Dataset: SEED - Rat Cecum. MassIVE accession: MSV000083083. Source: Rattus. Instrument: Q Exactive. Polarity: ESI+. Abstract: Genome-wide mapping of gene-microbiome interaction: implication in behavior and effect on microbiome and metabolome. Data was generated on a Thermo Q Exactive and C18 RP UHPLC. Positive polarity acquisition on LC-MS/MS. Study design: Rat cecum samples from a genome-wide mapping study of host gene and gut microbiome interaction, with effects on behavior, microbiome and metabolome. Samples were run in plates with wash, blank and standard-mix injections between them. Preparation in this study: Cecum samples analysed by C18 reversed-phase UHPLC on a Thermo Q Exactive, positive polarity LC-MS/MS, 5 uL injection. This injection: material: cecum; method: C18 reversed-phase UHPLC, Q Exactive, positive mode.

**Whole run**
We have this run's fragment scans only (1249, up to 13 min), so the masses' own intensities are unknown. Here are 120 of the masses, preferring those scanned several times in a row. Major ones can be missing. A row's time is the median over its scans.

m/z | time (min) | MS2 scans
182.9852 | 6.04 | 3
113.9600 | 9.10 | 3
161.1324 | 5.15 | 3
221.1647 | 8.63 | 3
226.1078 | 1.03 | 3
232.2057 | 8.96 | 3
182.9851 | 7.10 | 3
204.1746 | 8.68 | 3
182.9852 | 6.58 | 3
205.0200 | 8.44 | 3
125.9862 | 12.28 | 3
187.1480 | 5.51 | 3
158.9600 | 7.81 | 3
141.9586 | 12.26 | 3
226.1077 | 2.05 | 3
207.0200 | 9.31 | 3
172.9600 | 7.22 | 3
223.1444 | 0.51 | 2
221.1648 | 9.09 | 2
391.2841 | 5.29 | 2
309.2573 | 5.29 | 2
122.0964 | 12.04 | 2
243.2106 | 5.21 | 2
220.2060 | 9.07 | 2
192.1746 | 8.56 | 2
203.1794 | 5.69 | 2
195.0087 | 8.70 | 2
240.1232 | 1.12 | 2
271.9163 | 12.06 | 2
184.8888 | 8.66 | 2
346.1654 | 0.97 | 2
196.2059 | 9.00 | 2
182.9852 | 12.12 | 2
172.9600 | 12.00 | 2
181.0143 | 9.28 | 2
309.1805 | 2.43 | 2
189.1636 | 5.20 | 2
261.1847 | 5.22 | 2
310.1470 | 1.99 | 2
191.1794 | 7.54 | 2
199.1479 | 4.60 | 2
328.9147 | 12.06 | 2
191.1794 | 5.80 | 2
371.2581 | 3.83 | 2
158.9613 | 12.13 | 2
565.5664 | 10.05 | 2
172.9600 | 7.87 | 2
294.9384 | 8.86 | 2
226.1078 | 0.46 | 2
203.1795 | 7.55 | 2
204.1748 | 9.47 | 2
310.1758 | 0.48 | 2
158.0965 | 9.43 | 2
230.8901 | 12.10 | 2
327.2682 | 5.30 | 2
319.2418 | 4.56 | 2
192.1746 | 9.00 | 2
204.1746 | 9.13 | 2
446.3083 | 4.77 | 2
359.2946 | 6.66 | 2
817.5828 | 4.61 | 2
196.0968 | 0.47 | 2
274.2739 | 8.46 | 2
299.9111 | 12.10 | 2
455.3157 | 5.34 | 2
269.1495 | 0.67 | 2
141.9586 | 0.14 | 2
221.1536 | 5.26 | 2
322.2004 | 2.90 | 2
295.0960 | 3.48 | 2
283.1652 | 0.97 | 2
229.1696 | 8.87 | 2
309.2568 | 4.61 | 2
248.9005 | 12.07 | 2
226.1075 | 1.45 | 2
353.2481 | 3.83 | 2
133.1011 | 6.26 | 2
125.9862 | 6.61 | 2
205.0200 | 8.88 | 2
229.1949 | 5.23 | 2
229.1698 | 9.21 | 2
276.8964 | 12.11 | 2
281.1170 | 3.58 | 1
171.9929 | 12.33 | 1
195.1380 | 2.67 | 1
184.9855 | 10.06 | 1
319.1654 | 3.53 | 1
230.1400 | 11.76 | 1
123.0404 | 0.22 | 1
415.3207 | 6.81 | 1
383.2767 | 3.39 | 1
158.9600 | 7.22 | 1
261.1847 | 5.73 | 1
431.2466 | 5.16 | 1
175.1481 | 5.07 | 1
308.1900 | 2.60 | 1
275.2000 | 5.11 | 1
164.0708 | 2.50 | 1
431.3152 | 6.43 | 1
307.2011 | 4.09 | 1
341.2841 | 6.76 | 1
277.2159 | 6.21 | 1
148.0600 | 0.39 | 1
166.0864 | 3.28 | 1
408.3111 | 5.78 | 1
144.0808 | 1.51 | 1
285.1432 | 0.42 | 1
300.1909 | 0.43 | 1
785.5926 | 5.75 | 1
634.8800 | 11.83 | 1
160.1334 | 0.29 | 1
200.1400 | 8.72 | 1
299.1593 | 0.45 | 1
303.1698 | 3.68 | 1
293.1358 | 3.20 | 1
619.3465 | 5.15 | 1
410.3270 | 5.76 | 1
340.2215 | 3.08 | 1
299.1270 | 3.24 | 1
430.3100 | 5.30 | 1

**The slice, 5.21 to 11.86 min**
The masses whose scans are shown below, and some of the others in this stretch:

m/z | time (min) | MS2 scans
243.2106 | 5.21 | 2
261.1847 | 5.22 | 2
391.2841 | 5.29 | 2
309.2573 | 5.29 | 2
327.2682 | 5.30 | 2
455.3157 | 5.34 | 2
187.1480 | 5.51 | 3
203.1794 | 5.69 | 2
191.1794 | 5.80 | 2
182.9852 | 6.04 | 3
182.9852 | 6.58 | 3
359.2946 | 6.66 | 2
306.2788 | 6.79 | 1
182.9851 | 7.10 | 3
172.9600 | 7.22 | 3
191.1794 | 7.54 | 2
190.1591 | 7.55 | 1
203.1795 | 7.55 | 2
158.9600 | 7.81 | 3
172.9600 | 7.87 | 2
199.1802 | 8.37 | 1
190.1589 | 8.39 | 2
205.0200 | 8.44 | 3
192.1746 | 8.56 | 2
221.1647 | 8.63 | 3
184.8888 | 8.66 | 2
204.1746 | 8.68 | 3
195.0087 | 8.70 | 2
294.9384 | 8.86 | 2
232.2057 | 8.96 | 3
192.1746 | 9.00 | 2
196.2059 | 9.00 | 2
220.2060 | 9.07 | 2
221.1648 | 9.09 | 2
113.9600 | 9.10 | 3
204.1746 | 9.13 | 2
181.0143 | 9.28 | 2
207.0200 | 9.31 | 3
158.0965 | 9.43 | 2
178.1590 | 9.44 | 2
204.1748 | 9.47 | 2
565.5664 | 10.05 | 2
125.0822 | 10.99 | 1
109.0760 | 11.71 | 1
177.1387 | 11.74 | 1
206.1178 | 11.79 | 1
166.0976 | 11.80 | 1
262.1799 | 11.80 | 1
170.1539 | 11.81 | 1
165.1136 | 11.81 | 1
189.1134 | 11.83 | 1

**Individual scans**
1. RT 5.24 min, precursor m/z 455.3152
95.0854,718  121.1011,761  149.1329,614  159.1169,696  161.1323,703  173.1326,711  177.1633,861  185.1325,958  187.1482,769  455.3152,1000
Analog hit: Platanic acid | CC(=O)C1CCC2(C(=O)O)CCC3(C)C(CCC4C5(C)CCC(O)C(C)(C)C5CCC43C)C12 | [M+H]+ | delta -4.0313 | -H4. Ion C29H43O4+, neutral C29H42O4. Treat the relationship as a lead only.
Assigned peaks:
- m/z 455.3152 C29H43O4+ precursor
- m/z 187.1482 C14H19+
- m/z 185.1325 C14H17+
- m/z 177.1633 C13H21+
- m/z 173.1326 C13H17+
- m/z 161.1323 C12H17+
- m/z 159.1169 C12H15+
- m/z 149.1329 C11H17+
- m/z 121.1011 C9H13+
- m/z 95.0854 C7H11+

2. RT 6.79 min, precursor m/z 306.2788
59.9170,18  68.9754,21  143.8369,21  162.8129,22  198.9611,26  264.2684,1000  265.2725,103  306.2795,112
Ion formula C20H36NO+; adduct and structure open. Estimated probability 0.91.
Assigned peaks:
- m/z 306.2795 C20H36NO+ precursor
- m/z 264.2684 C18H34N+ (loss of C2H2O)

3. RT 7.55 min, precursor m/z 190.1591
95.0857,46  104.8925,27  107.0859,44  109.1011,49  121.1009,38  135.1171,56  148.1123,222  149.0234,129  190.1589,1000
Ion formula C13H20N+; adduct and structure open. Estimated probability 0.97.
Assigned peaks:
- m/z 190.1589 C13H20N+ precursor
- m/z 148.1123 C10H14N+ (loss of C3H6)
- m/z 135.1171 C10H15+ (loss of C3H5N)
- m/z 121.1009 C9H13+ (loss of C4H7N)
- m/z 109.1011 C8H13+ (loss of C5H7N)
- m/z 107.0859 C8H11+ (loss of C5H9N)
- m/z 95.0857 C7H11+ (loss of C6H9N)

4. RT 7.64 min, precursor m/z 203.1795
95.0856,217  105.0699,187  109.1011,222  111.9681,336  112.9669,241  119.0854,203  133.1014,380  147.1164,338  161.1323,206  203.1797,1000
Ion formula C15H23+; adduct and structure open. Estimated probability 1.00.
Assigned peaks:
- m/z 203.1797 C15H23+ precursor
- m/z 161.1323 C12H17+ (loss of C3H6)
- m/z 147.1164 C11H15+ (loss of C4H8)
- m/z 133.1014 C10H13+ (loss of C5H10)
- m/z 119.0854 C9H11+ (loss of C6H12)
- m/z 109.1011 C8H13+ (loss of C7H10)
- m/z 105.0699 C8H9+ (loss of C7H14)
- m/z 95.0856 C7H11+

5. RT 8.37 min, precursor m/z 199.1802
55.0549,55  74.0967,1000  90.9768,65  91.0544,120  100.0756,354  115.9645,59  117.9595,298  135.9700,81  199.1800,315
Likely formula C11H22N2O ([M+H]+, ion C11H23N2O+). Estimated probability 0.94.
Assigned peaks:
- m/z 199.1800 C11H23N2O+ precursor
- m/z 100.0756 C5H10NO+ (loss of C6H13N)
- m/z 91.0544 C7H7+
- m/z 74.0967 C4H12N+
- m/z 55.0549 C4H7+
Ranked candidates for C11H22N2O [M+H]+:
- 3-cyclohexyl-1,1-diethylurea, CCN(CC)C(=O)NC1CCCCC1: 38%
- not listed: 62%

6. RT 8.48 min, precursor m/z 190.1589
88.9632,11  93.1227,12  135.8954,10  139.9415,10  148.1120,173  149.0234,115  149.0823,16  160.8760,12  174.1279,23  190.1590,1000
Ion formula C13H20N+; adduct and structure open. Estimated probability 1.00.
Assigned peaks:
- m/z 190.1590 C13H20N+ precursor
- m/z 174.1279 C12H16N+ (loss of CH4)
- m/z 148.1120 C10H14N+ (loss of C3H6)
Ranked candidates for C13H19N [M+H]+:
- 3,3-dimethyl-6-propan-2-yl-1,2-dihydroindole, CC(C)c1ccc2c(c1)NCC2(C)C: 4%
- 2-methyl-8-propan-2-yl-1,2,3,4-tetrahydroquinoline, CC1CCc2cccc(C(C)C)c2N1: 4%
- 3,3-dimethyl-7-propan-2-yl-1,2-dihydroindole, CC(C)c1cccc2c1NCC2(C)C: 4%
- not listed: 88%

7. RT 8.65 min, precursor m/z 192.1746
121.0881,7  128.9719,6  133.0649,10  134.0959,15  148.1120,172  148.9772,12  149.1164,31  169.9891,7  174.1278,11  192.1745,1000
Ion formula C13H22N+; adduct and structure open. Estimated probability 1.00.
Assigned peaks:
- m/z 192.1745 C13H22N+ precursor
- m/z 148.1120 C10H14N+ (loss of C3H8)
- m/z 134.0959 C9H12N+ (loss of C4H10)

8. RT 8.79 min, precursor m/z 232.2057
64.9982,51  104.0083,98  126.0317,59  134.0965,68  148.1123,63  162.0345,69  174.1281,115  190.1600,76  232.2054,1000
Ion formula C16H26N+; adduct and structure open. Estimated probability 0.95.
Assigned peaks:
- m/z 232.2054 C16H26N+ precursor
- m/z 190.1600 C13H20N+ (loss of C3H6)
- m/z 174.1281 C12H16N+ (loss of C4H10)
- m/z 148.1123 C10H14N+ (loss of C6H12)
- m/z 134.0965 C9H12N+ (loss of C7H14)
Ranked candidates for C16H25N [M+H]+:
- CC1=CC2C(C(C)C)CCC(C)(C#N)C2CC1: 4%
- C=C(C)C1CCC2(C)CCCC(C)C2C1C#N: 3%
- CC1C=C2N3CCCC4CCC(C1)C24CCC3 (in silico): 3%
- not listed: 90%

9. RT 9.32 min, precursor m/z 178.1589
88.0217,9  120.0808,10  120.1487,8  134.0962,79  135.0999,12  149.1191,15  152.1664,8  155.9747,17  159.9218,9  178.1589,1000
Ion formula C12H20N+; adduct and structure open. Estimated probability 0.96.
Assigned peaks:
- m/z 178.1589 C12H20N+ precursor
- m/z 149.1191 C10H15N+•
- m/z 134.0962 C9H12N+ (loss of C3H8)
- m/z 120.0808 C8H10N+ (loss of C4H10)

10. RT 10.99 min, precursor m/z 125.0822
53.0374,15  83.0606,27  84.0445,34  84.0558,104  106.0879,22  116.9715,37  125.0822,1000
Ion formula C5H9N4+; adduct and structure open. Estimated probability 1.00.
Assigned peaks:
- m/z 125.0822 C5H9N4+ precursor
- m/z 84.0558 C3H6N3+ (loss of C2H3N)
- m/z 83.0606 C4H7N2+ (loss of CH2N2)

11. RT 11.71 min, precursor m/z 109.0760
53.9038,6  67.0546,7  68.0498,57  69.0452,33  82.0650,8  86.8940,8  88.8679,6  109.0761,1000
Ion formula C6H9N2+; adduct and structure open. Estimated probability 1.00.
Assigned peaks:
- m/z 109.0761 C6H9N2+ precursor
- m/z 82.0650 C5H8N+ (loss of HCN)
- m/z 69.0452 C3H5N2+ (loss of C3H4)
- m/z 68.0498 C4H6N+ (loss of C2H3N)
- m/z 67.0546 C5H7+ (loss of CH2N2)

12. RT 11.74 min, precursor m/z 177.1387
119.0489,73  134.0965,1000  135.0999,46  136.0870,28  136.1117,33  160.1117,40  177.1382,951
Likely formula C11H16N2 ([M+H]+, ion C11H17N2+). Estimated probability 0.90.
Assigned peaks:
- m/z 177.1382 C11H17N2+ precursor
- m/z 160.1117 C11H14N+ (loss of NH3)
- m/z 134.0965 C9H12N+ (loss of C2H5N)
Ranked candidates for C11H16N2 [M+H]+:
- 1-(3-Methylphenyl)piperazine, Cc1cccc(N2CCNCC2)c1: 20%
- 1-(4-methylphenyl)piperazine, Cc1ccc(N2CCNCC2)cc1: 5%
- Ortho-Methylphenylpiperazine, Cc1ccccc1N1CCNCC1: 3%
- 1-methyl-3-phenylpiperazine, CN1CCNC(c2ccccc2)C1: 3%
- not listed: 69%

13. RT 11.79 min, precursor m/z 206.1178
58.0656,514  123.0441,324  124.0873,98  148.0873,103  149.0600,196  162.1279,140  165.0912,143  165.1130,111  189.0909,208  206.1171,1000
Ion formula C12H16NO2+; adduct and structure open. Estimated probability 0.99.
Assigned peaks:
- m/z 206.1171 C12H16NO2+ precursor
- m/z 189.0909 C12H13O2+ (loss of NH3)
- m/z 165.0912 C10H13O2+ (loss of C2H3N)
- m/z 162.1279 C11H16N+ (loss of CO2)
- m/z 149.0600 C9H9O2+ (loss of C3H7N)
- m/z 148.0873 C10H12O+•
- m/z 123.0441 C7H7O2+ (loss of C5H9N)
- m/z 58.0656 C3H8N+

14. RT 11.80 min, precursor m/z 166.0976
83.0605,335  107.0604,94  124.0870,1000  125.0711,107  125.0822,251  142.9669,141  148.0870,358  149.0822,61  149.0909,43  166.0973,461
Likely formula C8H11N3O ([M+H]+, ion C8H12N3O+). Estimated probability 0.87.
Assigned peaks:
- m/z 166.0973 C8H12N3O+ precursor
- m/z 148.0870 C8H10N3+ (loss of H2O)
- m/z 125.0711 C6H9N2O+ (loss of C2H3N)
- m/z 124.0870 C6H10N3+ (loss of C2H2O)
- m/z 107.0604 C6H7N2+ (loss of C2H5NO)
- m/z 83.0605 C4H7N2+ (loss of C4H5NO)
Ranked candidates for C8H11N3O [M+H]+:
- N-(2,5-dimethylpyrimidin-4-yl)acetamide, CC(=O)Nc1nc(C)ncc1C (in silico): 9%
- CC(=O)Nc1cnc(C)nc1C (in silico): 4%
- CC(=O)Nc1nc(C)cnc1C (in silico): 4%
- not listed: 83%

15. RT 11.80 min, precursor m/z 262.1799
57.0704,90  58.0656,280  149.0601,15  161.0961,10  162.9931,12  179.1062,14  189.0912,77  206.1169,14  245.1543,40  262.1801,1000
Ion formula C16H24NO2+; adduct and structure open. Estimated probability 1.00.
Assigned peaks:
- m/z 262.1801 C16H24NO2+ precursor
- m/z 245.1543 C16H21O2+ (loss of NH3)
- m/z 206.1169 C12H16NO2+ (loss of C4H8)
- m/z 189.0912 C12H13O2+ (loss of C4H11N)
- m/z 179.1062 C11H15O2+ (loss of C5H9N)
- m/z 149.0601 C9H9O2+
- m/z 58.0656 C3H8N+
- m/z 57.0704 C4H9+

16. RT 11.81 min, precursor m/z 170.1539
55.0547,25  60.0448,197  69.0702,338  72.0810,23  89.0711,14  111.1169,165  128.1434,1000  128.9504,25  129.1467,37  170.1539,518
Ion formula C10H20NO+; adduct and structure open. Estimated probability 1.00.
Assigned peaks:
- m/z 170.1539 C10H20NO+ precursor
- m/z 128.1434 C8H18N+ (loss of C2H2O)
- m/z 111.1169 C8H15+ (loss of C2H5NO)
- m/z 69.0702 C5H9+
- m/z 60.0448 C2H6NO+

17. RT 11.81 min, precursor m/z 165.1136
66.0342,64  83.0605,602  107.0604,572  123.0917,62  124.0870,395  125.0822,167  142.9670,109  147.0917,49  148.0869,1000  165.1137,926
Ion formula C8H13N4+; adduct and structure open. Estimated probability 1.00.
Assigned peaks:
- m/z 165.1137 C8H13N4+ precursor
- m/z 148.0869 C8H10N3+ (loss of NH3)
- m/z 125.0822 C5H9N4+ (loss of C3H4)
- m/z 124.0870 C6H10N3+ (loss of C2H3N)
- m/z 123.0917 C7H11N2+ (loss of CH2N2)
- m/z 107.0604 C6H7N2+ (loss of C2H6N2)
- m/z 83.0605 C4H7N2+ (loss of C4H6N2)
- m/z 66.0342 C4H4N+ (loss of C4H9N3)

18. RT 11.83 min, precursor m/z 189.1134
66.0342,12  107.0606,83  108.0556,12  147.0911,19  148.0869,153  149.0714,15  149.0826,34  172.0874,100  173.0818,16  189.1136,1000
Ion formula C10H13N4+; adduct and structure open. Estimated probability 1.00.
Assigned peaks:
- m/z 189.1136 C10H13N4+ precursor
- m/z 173.0818 C9H9N4+ (loss of CH4)
- m/z 172.0874 C10H10N3+ (loss of NH3)
- m/z 149.0826 C7H9N4+ (loss of C3H4)
- m/z 148.0869 C8H10N3+ (loss of C2H3N)
- m/z 147.0911 C9H11N2+ (loss of CH2N2)
- m/z 108.0556 C5H6N3+ (loss of C5H7N)
- m/z 107.0606 C6H7N2+ (loss of C4H6N2)
- m/z 66.0342 C4H4N+

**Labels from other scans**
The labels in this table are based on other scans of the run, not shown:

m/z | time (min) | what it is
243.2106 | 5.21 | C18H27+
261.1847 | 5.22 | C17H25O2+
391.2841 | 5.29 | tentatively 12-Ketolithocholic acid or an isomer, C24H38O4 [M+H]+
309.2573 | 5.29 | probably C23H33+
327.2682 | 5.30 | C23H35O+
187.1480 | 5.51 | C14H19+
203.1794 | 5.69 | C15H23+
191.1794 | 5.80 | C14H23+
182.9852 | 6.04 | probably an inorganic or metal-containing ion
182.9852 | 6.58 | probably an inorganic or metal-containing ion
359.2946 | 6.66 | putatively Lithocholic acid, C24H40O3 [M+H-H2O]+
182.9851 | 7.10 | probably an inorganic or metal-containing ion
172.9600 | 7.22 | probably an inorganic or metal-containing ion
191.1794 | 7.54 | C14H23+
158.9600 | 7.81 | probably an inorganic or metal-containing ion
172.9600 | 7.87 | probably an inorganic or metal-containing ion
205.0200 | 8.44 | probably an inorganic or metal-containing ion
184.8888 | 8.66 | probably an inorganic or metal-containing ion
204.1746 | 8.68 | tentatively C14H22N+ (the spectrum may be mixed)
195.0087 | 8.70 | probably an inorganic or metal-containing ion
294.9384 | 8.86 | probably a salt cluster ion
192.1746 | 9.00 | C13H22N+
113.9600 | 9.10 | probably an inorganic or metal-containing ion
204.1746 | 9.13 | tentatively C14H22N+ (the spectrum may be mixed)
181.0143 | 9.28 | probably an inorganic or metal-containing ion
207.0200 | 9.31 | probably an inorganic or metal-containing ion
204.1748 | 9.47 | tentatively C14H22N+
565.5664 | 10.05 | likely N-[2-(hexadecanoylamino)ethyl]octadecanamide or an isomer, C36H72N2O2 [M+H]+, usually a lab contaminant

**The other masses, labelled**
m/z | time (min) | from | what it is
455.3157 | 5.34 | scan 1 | probably C29H42O4 [M+H]+
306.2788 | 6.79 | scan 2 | C20H36NO+
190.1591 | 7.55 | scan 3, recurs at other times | C13H20N+ (perhaps background, or a peak's tail)
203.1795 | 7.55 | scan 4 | C15H23+
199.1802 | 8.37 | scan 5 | probably C11H22N2O [M+H]+
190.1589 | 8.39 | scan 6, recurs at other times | C13H20N+ (perhaps background, or a peak's tail)
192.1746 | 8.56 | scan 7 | C13H22N+
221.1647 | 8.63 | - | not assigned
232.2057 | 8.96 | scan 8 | C16H26N+
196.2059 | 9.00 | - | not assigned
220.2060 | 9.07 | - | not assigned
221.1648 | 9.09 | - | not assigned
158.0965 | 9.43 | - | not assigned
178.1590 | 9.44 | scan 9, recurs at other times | C12H20N+ (perhaps background, or a peak's tail)
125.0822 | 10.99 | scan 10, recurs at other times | C5H9N4+ (perhaps background, or a peak's tail)
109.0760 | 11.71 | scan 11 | C6H9N2+
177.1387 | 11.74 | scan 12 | probably C11H16N2 [M+H]+
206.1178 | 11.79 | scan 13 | C12H16NO2+
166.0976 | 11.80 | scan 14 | probably C8H11N3O [M+H]+
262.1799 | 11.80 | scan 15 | C16H24NO2+
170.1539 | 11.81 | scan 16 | C10H20NO+
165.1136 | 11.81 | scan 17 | C8H13N4+
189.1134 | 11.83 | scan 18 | C10H13N4+